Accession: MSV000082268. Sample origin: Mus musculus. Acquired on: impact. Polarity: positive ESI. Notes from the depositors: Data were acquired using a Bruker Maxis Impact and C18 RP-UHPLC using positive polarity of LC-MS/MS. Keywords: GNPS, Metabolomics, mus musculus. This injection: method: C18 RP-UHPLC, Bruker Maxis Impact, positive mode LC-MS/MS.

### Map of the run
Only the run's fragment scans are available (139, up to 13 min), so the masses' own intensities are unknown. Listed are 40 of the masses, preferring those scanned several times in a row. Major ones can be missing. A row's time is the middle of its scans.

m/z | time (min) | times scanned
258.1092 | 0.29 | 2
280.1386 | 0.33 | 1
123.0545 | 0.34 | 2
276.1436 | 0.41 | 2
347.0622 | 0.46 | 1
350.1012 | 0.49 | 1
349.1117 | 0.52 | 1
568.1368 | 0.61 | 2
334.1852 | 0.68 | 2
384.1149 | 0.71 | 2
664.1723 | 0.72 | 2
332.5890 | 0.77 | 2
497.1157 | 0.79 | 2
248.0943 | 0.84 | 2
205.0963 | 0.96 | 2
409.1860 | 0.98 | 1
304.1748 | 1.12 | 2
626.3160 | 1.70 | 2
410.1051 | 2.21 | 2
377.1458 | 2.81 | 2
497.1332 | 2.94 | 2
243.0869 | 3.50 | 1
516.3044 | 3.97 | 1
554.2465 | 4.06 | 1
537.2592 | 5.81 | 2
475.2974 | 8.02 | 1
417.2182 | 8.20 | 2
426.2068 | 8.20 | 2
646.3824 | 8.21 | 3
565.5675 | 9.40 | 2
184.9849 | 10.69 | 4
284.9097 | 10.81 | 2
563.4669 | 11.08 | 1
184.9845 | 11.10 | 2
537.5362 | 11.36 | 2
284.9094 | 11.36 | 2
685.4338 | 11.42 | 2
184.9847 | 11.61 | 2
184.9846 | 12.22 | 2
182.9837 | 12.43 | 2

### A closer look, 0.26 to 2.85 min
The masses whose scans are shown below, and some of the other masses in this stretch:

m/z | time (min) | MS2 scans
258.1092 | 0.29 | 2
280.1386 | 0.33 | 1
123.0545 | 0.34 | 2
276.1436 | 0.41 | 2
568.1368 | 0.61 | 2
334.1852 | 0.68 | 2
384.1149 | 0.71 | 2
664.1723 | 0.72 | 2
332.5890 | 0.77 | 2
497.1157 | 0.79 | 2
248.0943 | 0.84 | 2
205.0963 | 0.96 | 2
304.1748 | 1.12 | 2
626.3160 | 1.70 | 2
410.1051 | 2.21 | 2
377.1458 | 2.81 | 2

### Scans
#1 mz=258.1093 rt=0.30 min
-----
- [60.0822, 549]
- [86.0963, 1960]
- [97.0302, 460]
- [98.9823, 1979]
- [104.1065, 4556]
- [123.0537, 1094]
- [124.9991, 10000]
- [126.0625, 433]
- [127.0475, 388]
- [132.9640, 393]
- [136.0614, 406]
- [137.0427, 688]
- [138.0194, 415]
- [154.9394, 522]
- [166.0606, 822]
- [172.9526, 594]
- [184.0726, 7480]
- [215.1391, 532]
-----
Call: Level 2: Glycero-3-phosphocholine | C8H20NO6P | [M+H]+ | C[N+](C)(C)CCOP(=O)([O-])OCC(O)CO. Compound class: Glycerophospholipids.
Assigned peaks:
- 184.0726 C5H15NO4P+ phosphocholine head group
- 166.0606 C5H13NO3P+ from *P(=O)([O-])OCC[N+](C)(C)C
- 124.9991 C2H6O4P+ (C6H15NO2 lost)
- 104.1065 C5H14NO+ choline
- 98.9823 H4O4P+ (C8H17NO2 lost)
- 86.0963 C5H12N+ (C3H9O6P lost)

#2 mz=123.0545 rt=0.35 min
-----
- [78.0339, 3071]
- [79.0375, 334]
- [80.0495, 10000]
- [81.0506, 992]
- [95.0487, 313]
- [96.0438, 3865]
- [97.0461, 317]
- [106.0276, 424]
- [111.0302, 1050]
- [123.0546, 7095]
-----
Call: C6H6N2O, seen as [M+H]+; assigned to Nicotinamide, NC(=O)c1cccnc1. (p = 0.91). Likely class: Pyridines and derivatives.
Assigned peaks:
- 123.0546 C6H7N2O+ (precursor)
- 106.0276 C6H4NO+ (NH3 lost)
- 96.0438 C5H6NO+ (HCN lost)
- 80.0495 C5H6N+ (HNCO lost)
- 78.0339 C5H4N+ (CH3NO lost)
Chance of each structure for C6H6N2O [M+H]+:
- Nicotinamide, NC(=O)c1cccnc1 (0.91)
- other (0.09)

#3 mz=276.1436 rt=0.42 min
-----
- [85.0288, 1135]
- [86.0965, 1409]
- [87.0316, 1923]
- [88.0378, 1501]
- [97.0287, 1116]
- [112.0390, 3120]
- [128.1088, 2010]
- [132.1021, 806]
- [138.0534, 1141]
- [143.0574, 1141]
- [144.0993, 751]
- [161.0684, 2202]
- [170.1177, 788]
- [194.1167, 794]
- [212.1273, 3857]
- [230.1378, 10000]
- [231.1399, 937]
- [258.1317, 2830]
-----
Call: Ion formula C12H22NO6+; adduct and structure open. (p = 1.00). Likely class: Carboxylic acids and derivatives.
Assigned peaks:
- 258.1317 C12H20NO5+ (H2O lost)
- 230.1378 C11H20NO4+ (CH2O2 lost)
- 212.1273 C11H18NO3+ (CH2O2 + H2O lost)
- 194.1167 C11H16NO2+
- 170.1177 C9H16NO2+ (C3H6O4 lost)
- 138.0534 C7H8NO2+
- 132.1021 C6H14NO2+ (C6H8O4 lost)
- 112.0390 C5H6NO2+ (C7H16O4 lost)
- 97.0287 C5H5O2+ (C7H17NO4 lost)
- 88.0378 C3H6NO2+ (C9H16O4 lost)
- 86.0965 C5H12N+ (C7H10O6 lost)
- 85.0288 C4H5O2+ (C8H17NO4 lost)

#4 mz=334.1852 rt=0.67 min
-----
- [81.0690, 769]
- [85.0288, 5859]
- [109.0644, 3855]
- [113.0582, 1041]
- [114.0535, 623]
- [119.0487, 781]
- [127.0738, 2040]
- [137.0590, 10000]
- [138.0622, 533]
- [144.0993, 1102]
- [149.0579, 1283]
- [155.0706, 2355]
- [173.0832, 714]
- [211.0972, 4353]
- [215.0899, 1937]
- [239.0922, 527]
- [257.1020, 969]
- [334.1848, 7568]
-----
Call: Ion formula C15H28NO7+; adduct and structure open. (p = 0.98).
Assigned peaks:
- 334.1848 C15H28NO7+ (precursor)
- 257.1020 C12H17O6+
- 215.0899 C10H15O5+ (C5H13NO2 lost)
- 155.0706 C8H11O3+ (C7H17NO4 lost)
- 149.0579 C9H9O2+
- 137.0590 C8H9O2+
- 127.0738 C7H11O2+
- 119.0487 C8H7O+
- 114.0535 C5H8NO2+
- 113.0582 C6H9O2+
- 109.0644 C7H9O+
- 85.0288 C4H5O2+
- 81.0690 C6H9+

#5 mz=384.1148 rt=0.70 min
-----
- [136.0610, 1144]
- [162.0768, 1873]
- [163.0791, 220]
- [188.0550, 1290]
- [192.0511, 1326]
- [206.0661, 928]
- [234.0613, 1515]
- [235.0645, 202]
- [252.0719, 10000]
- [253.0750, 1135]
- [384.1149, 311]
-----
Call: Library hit: S-N6-succinyladenosine; C14H17N5O8; [M+H]+; O=C(O)CC(Nc1ncnc2c1ncn2C1OC(CO)C(O)C1O)C(=O)O. Compound class: Purine nucleosides.
Assigned peaks:
- 384.1149 C14H18N5O8+ (precursor)
- 252.0719 C9H10N5O4+ from *n1cnc2c(NC(CC(=O)O)C(=O)O)ncnc21
- 192.0511 C7H6N5O2+ (C7H12O6 lost)
- 162.0768 C7H8N5+
- 136.0610 C5H6N5+ protonated adenine

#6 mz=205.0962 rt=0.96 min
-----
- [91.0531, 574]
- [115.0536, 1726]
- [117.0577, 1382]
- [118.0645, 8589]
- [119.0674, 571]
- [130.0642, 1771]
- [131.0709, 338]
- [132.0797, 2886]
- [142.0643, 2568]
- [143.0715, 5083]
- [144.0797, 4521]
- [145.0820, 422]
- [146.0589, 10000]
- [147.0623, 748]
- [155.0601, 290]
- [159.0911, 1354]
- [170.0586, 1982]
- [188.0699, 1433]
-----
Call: [M+H]+ of Tryptophan (C11H12N2O2); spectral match. NC(Cc1c[nH]c2ccccc12)C(=O)O. (Indoles and derivatives).
Assigned peaks:
- 188.0699 C11H10NO2+ (NH3 lost)
- 170.0586 C11H8NO+ (H2O + NH3 lost)
- 159.0911 C10H11N2+ tryptophan immonium
- 146.0589 C9H8NO+ (C2H5NO lost)
- 144.0797 C10H10N+ (CH3NO2 lost)
- 142.0643 C10H8N+ (CH5NO2 lost)
- 132.0797 C9H10N+ from *Cc1c[nH]c2ccccc12
- 130.0642 C9H8N+ indolylmethyl (quinolinium)
- 118.0645 C8H8N+ from *c1c[nH]c2ccccc12
- 115.0536 C9H7+ (C2H6N2O2 lost)
- 91.0531 C7H7+ (C4H6N2O2 lost)

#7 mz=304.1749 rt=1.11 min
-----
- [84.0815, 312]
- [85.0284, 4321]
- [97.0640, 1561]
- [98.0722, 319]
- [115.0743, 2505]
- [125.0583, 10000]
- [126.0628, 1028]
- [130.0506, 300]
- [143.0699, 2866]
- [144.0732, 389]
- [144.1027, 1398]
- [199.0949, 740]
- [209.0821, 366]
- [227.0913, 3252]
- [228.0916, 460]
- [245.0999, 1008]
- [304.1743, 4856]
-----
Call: Ion formula C14H26NO6+; adduct and structure open. (p = 1.00). Likely class: Fatty Acyls.
Assigned peaks:
- 304.1743 C14H26NO6+ (precursor)
- 245.0999 C11H17O6+ (C3H9N lost)
- 227.0913 C11H15O5+
- 199.0949 C10H15O4+ (C4H11NO2 lost)
- 143.0699 C7H11O3+ (C7H15NO3 lost)
- 125.0583 C7H9O2+ (C7H17NO4 lost)
- 115.0743 C6H11O2+ (C8H15NO4 lost)
- 97.0640 C6H9O+
- 85.0284 C4H5O2+

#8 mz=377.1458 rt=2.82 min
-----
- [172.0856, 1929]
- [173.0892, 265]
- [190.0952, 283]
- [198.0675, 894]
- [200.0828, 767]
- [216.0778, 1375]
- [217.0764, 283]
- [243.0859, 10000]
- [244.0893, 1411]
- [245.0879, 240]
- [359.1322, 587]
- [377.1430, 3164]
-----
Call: Level 2: Riboflavin | C17H20N4O6 | [M+H]+ | Cc1cc2nc3c(=O)[nH]c(=O)nc-3n(CC(O)C(O)C(O)CO)c2cc1C No standard was run, so an isomer is possible. Compound class: Organoheterocyclic compounds / Pteridines and derivatives.
Assigned peaks:
- 377.1430 C17H21N4O6+ (precursor)
- 359.1322 C17H19N4O5+ (H2O lost)
- 172.0856 C10H10N3+

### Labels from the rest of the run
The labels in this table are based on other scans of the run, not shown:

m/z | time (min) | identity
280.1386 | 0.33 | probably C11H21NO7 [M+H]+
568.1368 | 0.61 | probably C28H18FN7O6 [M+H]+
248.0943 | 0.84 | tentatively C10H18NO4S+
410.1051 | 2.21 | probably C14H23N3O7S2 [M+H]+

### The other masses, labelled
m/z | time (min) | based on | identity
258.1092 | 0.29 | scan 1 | putatively Glycero-3-phosphocholine, C8H20NO6P [M+H]+
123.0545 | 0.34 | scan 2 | Nicotinamide, C6H6N2O [M+H]+
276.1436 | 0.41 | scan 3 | C12H22NO6+
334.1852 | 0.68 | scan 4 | C15H28NO7+
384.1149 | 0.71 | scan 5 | putatively S-N6-succinyladenosine, C14H17N5O8 [M+H]+
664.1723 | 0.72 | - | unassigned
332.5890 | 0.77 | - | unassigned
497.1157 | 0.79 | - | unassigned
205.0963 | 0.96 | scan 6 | putatively Tryptophan, C11H12N2O2 [M+H]+
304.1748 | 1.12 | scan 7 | C14H26NO6+
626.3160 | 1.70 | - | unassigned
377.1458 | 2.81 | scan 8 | putatively Riboflavin, C17H20N4O6 [M+H]+